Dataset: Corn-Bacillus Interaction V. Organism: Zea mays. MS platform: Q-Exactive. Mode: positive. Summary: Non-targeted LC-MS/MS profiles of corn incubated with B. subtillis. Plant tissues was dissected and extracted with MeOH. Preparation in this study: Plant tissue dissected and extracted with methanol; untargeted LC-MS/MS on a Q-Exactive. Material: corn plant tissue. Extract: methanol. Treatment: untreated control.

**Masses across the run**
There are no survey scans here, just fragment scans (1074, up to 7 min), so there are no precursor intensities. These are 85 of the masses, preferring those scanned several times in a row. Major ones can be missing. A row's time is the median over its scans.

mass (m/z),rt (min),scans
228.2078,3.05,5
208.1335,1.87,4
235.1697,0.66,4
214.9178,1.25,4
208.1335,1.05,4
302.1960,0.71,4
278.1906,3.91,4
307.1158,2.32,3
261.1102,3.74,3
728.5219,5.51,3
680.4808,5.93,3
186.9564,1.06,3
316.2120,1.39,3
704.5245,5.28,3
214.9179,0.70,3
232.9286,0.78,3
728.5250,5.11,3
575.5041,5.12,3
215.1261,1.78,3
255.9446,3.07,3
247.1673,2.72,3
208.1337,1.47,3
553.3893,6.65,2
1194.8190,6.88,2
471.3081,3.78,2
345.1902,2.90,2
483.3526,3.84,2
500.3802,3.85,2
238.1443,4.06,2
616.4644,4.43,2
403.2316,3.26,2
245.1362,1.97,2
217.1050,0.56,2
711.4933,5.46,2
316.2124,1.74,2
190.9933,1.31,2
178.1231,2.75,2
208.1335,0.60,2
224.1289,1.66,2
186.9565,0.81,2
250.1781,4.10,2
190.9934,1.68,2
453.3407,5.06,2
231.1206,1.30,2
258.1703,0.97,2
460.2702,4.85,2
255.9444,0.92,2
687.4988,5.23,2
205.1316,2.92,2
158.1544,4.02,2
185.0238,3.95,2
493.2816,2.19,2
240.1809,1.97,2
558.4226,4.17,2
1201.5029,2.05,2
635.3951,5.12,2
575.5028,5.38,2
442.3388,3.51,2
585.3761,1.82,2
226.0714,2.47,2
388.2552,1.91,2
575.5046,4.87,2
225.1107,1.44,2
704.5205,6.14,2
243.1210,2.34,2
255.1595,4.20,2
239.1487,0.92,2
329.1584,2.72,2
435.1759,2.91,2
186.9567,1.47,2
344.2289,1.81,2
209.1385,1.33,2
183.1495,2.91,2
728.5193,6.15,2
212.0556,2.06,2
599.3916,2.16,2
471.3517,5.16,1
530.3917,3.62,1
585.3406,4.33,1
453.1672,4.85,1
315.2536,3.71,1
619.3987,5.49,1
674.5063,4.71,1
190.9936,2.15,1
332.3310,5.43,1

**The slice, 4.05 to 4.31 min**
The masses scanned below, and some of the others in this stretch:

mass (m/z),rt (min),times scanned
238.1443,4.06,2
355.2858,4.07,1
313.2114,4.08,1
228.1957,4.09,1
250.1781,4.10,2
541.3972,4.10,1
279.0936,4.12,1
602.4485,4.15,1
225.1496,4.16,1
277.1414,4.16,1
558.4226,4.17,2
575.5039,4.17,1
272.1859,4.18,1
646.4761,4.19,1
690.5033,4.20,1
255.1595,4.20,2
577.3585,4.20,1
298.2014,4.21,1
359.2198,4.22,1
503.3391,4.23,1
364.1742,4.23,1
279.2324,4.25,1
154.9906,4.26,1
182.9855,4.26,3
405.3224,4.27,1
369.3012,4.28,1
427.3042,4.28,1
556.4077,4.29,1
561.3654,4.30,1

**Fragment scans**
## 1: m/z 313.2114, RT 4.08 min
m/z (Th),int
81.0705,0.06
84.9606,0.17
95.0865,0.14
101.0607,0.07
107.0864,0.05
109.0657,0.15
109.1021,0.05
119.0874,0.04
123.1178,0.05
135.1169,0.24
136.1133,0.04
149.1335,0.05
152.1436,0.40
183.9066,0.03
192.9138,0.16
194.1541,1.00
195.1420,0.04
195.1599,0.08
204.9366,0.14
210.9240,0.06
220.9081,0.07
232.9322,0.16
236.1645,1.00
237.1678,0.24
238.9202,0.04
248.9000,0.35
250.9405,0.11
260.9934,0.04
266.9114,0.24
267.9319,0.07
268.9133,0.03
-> Small ions: 152.1436 C10H18N+, 135.1169 C10H15+, 109.0657 C7H9O+, 101.0607 C5H9O2+, 95.0865 C7H11+, 81.0705 C6H9+. Formula candidates: C16H29N2O4+ 0.11. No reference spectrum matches.

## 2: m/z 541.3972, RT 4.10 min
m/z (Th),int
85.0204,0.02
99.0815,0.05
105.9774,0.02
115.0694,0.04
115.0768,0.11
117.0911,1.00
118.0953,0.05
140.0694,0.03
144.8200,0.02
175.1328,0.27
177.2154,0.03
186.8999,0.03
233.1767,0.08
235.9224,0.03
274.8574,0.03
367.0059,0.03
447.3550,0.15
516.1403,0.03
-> Likely PPG (9), CC(O)COC(C)COC(C)COC(C)COC(C)COC(C)COC(C)COC(C)COC(C)CO or a close isomer (C27H56O10, [M+H]+). Likely class: Organooxygen compounds. A better scan would help confirm this.
Ranked candidates for C27H56O10 [M+H]+: 0.33 PPG (9), CC(O)COC(C)COC(C)COC(C)COC(C)COC(C)COC(C)COC(C)COC(C)CO | 0.67 not listed
Annotated peaks: 99.0815: C6H11O+ | 117.0911: C6H13O2+ | 175.1328: C9H19O3+

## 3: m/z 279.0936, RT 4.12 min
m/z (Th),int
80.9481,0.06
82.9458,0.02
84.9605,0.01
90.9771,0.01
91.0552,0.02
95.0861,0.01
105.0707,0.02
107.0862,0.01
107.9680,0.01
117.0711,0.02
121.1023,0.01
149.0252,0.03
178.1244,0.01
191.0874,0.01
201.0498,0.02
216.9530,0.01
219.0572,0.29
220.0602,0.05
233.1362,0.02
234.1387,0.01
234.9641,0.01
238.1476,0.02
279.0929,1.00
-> Ion formula probably C18H16OP+.

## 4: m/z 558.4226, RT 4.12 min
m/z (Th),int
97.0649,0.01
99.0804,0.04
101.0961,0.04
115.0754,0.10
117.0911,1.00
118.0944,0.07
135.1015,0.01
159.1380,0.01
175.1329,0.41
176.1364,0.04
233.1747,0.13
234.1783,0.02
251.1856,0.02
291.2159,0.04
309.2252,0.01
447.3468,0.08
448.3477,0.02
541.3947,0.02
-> Appears at about the same time as scan 2, and together they fit one molecule, C27H56O10, as [M+H]+ there and [M+NH4]+ here. Tentatively PPG (9), CC(O)COC(C)COC(C)COC(C)COC(C)COC(C)COC(C)COC(C)COC(C)CO (C27H56O10, [M+NH4]+). Likely class: Organooxygen compounds.
Ranked candidates for C27H56O10 [M+NH4]+: 0.67 PPG (9), CC(O)COC(C)COC(C)COC(C)COC(C)COC(C)COC(C)COC(C)COC(C)CO | 0.33 not listed
Annotated peaks: 99.0804: C6H11O+ | 115.0754: C6H11O2+ | 117.0911: C6H13O2+ | 175.1329: C9H19O3+ | 233.1747: C12H25O4+

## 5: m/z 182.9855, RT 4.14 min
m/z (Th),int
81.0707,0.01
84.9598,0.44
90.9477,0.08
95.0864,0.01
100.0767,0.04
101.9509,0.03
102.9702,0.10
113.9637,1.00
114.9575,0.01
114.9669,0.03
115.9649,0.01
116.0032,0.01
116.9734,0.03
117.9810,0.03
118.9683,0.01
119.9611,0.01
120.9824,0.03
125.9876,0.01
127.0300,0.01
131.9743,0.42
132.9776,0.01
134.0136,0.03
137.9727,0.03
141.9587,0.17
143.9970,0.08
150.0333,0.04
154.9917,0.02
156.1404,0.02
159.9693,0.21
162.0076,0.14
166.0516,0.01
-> Likely inorganic or metal-containing ion.

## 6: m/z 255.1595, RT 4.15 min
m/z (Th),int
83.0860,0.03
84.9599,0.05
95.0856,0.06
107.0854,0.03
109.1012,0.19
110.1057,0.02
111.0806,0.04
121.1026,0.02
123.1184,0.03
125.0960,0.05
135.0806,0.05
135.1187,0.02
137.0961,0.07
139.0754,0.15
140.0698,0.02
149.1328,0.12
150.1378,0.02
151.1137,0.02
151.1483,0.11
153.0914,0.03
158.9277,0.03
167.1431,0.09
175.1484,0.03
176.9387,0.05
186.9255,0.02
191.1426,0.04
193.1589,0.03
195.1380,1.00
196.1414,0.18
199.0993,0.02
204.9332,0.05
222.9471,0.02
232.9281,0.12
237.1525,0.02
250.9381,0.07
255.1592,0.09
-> Ion C14H23O4+, likely [M+H]+ of C14H22O4; structure open.
Annotated peaks: 95.0856: C7H11+ | 109.1012: C8H13+ | 125.0960: C8H13O+ | 135.0806: C9H11O+ | 137.0961: C9H13O+ | 139.0754: C8H11O2+ | 149.1328: C11H17+ | 151.1483: C11H19+ | 167.1431: C11H19O+ loss of C3H4O3 | 195.1380: C12H19O2+ loss of C2H4O2 | 255.1592: C14H23O4+ precursor

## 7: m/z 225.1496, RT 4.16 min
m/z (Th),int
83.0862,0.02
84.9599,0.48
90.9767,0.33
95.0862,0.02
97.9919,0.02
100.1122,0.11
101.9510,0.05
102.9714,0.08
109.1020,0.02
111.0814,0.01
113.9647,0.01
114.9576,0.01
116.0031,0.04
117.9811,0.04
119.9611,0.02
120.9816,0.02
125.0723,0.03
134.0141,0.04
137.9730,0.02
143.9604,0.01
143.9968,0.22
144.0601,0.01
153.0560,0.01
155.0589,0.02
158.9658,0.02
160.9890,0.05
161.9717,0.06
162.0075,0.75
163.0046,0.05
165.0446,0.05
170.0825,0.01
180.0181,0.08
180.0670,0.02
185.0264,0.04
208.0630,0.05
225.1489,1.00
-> Ion formula probably C13H21O3+. A better scan would help confirm this. Much of the strong signal is not assigned to this ion.

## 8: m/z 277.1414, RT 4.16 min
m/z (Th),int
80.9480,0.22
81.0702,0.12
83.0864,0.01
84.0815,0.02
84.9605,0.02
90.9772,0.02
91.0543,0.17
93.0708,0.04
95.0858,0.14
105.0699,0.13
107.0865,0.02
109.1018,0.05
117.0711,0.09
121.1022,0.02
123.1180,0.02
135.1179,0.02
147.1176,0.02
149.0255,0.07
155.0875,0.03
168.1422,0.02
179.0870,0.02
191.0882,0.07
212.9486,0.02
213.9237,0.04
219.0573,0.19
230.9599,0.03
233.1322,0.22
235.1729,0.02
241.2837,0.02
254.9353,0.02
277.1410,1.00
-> Appears at about the same time as scan 6, and together they fit one molecule, C14H22O4, as [M+H]+ there and [M+Na]+ here. Without that clue: Small ions: 147.1176 C11H15+, 135.1179 C10H15+, 123.1180 C9H15+, 121.1022 C9H13+, 109.1018 C8H13+, 107.0865 C8H11+, 105.0699 C8H9+, 95.0858 C7H11+, 93.0708 C7H9+, 91.0543 C7H7+, 84.0815 C5H10N+, 83.0864 C6H11+, 81.0702 C6H9+. No confident formula. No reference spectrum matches.

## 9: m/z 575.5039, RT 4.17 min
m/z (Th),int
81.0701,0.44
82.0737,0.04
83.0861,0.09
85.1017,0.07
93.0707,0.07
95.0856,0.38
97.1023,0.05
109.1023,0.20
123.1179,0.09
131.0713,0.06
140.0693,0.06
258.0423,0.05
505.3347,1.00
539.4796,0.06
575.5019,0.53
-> Ion formula probably C37H67O4+. The call may need more than this one scan.
Annotated peaks: 81.0701: C6H9+ | 83.0861: C6H11+ | 85.1017: C6H13+ | 93.0707: C7H9+ | 95.0856: C7H11+ | 97.1023: C7H13+ | 109.1023: C8H13+ | 123.1179: C9H15+ | 131.0713: C6H11O3+ | 539.4796: C37H63O2+ loss of 2 H2O | 575.5019: C37H67O4+ precursor

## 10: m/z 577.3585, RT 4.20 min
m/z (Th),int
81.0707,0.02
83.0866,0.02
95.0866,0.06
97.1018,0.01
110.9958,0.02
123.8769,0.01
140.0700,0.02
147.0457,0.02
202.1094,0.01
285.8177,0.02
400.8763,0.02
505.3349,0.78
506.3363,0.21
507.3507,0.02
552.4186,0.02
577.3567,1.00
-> Ion formula probably C27H54NaO11+. A better scan would help confirm this.
Ranked candidates for C27H54O11 [M+Na]+: 0.32 CCCCCCCCOCCOCCOCCOCCOCCOCCOCCOCCOCCC(=O)O | 0.68 not listed
Annotated peaks: 95.0866: C7H11+ | 577.3567: C27H54NaO11+ precursor

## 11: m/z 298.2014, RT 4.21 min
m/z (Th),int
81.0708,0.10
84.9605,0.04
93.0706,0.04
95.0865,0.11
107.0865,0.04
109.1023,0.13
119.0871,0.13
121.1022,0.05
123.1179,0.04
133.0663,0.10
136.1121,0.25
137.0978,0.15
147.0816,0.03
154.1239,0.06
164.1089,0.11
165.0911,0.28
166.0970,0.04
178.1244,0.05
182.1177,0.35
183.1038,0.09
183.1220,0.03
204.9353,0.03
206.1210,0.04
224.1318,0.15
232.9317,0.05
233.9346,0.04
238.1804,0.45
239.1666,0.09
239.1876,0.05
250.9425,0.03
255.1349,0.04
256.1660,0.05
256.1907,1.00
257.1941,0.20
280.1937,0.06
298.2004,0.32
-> Ion formula probably C16H28NO4+.
Annotated peaks: 81.0708: C6H9+ | 95.0865: C7H11+ | 109.1023: C8H13+ | 121.1022: C9H13+ | 136.1121: C9H14N+ | 154.1239: C9H16NO+ | 165.0911: C10H13O2+ | 182.1177: C10H16NO2+ | 238.1804: C14H24NO2+ loss of C2H4O2 | 256.1907: C14H26NO3+ loss of C2H2O | 298.2004: C16H28NO4+ precursor

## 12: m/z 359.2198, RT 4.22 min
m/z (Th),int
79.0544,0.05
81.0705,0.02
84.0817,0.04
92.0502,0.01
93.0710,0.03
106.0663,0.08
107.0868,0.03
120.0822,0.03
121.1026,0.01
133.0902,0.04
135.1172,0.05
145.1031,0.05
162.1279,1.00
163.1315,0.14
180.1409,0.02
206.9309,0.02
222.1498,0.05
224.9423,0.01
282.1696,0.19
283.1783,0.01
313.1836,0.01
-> Ion formula probably C17H31N2O6+. Another ion of the same compound would help confirm this.
Annotated peaks: 79.0544: C6H7+ | 84.0817: C5H10N+ | 106.0663: C7H8N+ | 135.1172: C10H15+ | 162.1279: C11H16N+ | 222.1498: C13H20NO2+ | 282.1696: C15H24NO4+ loss of C2H7NO2

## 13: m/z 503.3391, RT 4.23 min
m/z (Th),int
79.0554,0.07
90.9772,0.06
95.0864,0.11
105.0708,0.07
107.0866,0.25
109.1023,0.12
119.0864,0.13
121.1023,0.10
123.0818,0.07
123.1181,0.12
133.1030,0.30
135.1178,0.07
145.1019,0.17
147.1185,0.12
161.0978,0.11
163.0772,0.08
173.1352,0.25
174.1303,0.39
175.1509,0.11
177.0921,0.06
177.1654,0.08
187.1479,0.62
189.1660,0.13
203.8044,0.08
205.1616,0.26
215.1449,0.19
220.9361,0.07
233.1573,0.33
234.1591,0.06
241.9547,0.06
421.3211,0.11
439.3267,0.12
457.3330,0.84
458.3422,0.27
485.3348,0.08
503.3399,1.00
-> Ion formula probably C30H47O6+. A better scan would help confirm this.
Annotated peaks: 79.0554: C6H7+ | 95.0864: C7H11+ | 105.0708: C8H9+ | 107.0866: C8H11+ | 109.1023: C8H13+ | 119.0864: C9H11+ | 121.1023: C9H13+ | 123.1181: C9H15+ | 135.1178: C10H15+ | 145.1019: C11H13+ | 177.0921: C11H13O2+ | 187.1479: C14H19+ | 457.3330: C29H45O4+ loss of CH2O2 | 458.3422: C29H46O4+• | 503.3399: C30H47O6+ precursor

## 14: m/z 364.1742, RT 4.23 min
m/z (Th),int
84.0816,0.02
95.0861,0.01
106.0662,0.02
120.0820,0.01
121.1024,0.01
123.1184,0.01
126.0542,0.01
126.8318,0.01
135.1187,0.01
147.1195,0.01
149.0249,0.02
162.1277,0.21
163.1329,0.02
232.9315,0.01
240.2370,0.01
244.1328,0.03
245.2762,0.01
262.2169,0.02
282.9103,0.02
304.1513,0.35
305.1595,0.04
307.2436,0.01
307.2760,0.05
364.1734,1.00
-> Ion C17H27NNaO6+, likely [M+Na]+ of C17H27NO6; structure open.
Annotated peaks: 84.0816: C5H10N+ | 106.0662: C7H8N+ | 121.1024: C9H13+ | 126.0542: C6H8NO2+ | 162.1277: C11H16N+ | 304.1513: C15H23NNaO4+ loss of C2H4O2 | 305.1595: C15H24NNaO4+• | 364.1734: C17H27NNaO6+ precursor

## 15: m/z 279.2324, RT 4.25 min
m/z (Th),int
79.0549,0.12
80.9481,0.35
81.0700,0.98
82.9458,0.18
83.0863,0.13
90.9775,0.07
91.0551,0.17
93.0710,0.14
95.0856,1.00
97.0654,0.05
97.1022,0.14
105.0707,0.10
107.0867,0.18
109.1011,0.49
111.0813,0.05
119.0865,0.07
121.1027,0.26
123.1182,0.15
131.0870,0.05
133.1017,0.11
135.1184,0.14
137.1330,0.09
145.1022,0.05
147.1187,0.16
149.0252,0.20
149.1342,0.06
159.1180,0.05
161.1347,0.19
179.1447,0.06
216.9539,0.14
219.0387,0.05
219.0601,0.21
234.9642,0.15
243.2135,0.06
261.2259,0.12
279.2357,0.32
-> Composition C18H31O2+; not identified further. A better scan would help confirm this.
Annotated peaks: 79.0549: C6H7+ | 81.0700: C6H9+ | 83.0863: C6H11+ | 91.0551: C7H7+ | 93.0710: C7H9+ | 95.0856: C7H11+ | 97.0654: C6H9O+ | 97.1022: C7H13+ | 105.0707: C8H9+ | 107.0867: C8H11+ | 109.1011: C8H13+ | 111.0813: C7H11O+ | 119.0865: C9H11+ | 133.1017: C10H13+ | 137.1330: C10H17+ | 145.1022: C11H13+

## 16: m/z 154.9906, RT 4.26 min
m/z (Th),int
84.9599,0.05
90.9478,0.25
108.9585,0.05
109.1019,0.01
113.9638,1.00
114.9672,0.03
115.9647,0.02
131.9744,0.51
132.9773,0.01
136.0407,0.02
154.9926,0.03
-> Likely inorganic or metal-containing ion.

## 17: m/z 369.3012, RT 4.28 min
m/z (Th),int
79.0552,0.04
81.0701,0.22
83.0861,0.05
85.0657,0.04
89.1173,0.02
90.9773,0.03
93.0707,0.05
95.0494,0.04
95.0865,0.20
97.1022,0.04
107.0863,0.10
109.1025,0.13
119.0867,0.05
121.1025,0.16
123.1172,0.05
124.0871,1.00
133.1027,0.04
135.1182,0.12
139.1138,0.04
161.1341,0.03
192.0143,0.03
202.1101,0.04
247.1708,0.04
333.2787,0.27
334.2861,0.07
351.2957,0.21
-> Composition C22H41O4+; not identified further.

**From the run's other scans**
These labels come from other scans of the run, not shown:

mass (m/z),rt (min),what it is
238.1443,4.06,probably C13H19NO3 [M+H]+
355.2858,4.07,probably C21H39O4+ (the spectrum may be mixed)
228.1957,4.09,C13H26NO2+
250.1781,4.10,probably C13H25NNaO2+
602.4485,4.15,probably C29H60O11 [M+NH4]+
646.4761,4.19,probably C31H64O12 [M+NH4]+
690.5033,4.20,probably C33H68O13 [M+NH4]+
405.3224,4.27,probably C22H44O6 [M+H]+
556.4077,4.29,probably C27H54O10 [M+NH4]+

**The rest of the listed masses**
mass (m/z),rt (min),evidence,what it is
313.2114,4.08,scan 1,not assigned
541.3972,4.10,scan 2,"likely PPG (9) or an isomer, C27H56O10 [M+H]+, usually a lab contaminant"
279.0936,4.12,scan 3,tentatively C18H16OP+
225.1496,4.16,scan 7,tentatively C13H21O3+ (the spectrum may be mixed)
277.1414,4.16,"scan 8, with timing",probably [M+Na]+ of the molecule that gives 255.1595 (C14H22O4)
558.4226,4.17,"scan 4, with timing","probably [M+NH4]+ of the molecule that gives 541.3972 (likely PPG (9) or an isomer), usually a lab contaminant"
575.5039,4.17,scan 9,tentatively C37H67O4+
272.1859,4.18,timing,probably [M+NH4]+ of the molecule that gives 255.1595 (C14H22O4)
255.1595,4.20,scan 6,probably C14H22O4 [M+H]+
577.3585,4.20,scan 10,tentatively C27H54NaO11+
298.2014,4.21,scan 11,tentatively C16H28NO4+
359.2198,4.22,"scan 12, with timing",probably [M+NH4]+ of the molecule that gives 364.1742 (C17H27NO6)
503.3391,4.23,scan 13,tentatively C30H47O6+
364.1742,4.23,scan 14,probably C17H27NO6 [M+Na]+
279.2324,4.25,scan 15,probably C18H31O2+
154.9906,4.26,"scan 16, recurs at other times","probably an inorganic or metal-containing ion (perhaps background, or a peak's tail)"
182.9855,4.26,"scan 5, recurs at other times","probably an inorganic or metal-containing ion (perhaps background, or a peak's tail)"
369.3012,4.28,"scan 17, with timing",probably [M+H-2H2O]+ of the molecule that gives 405.3224 (C22H44O6)
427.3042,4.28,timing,probably [M+Na]+ of the molecule that gives 405.3224 (C22H44O6)
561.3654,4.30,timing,probably [M+Na]+ of the molecule that gives 556.4077 (C27H54O10)

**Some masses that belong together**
- At 4.10 min, 2 masses probably come from one molecule, likely PPG (9) or an isomer (C27H56O10), usually a lab contaminant: 541.3972 [M+H]+ and 558.4226 [M+NH4]+.
- At 4.20 min, 3 masses probably come from one molecule, C14H22O4: 255.1595 [M+H]+, 277.1414 [M+Na]+ and 272.1859 [M+NH4]+.
- At 4.23 min, 2 masses probably come from one molecule, C17H27NO6: 364.1742 [M+Na]+ and 359.2198 [M+NH4]+.
- At 4.27 min, 3 masses probably come from one molecule, C22H44O6: 405.3224 [M+H]+, 427.3042 [M+Na]+ and 369.3012 [M+H-2H2O]+.
- At 4.29 min, 2 masses probably come from one molecule, C27H54O10: 556.4077 [M+NH4]+ and 561.3654 [M+Na]+.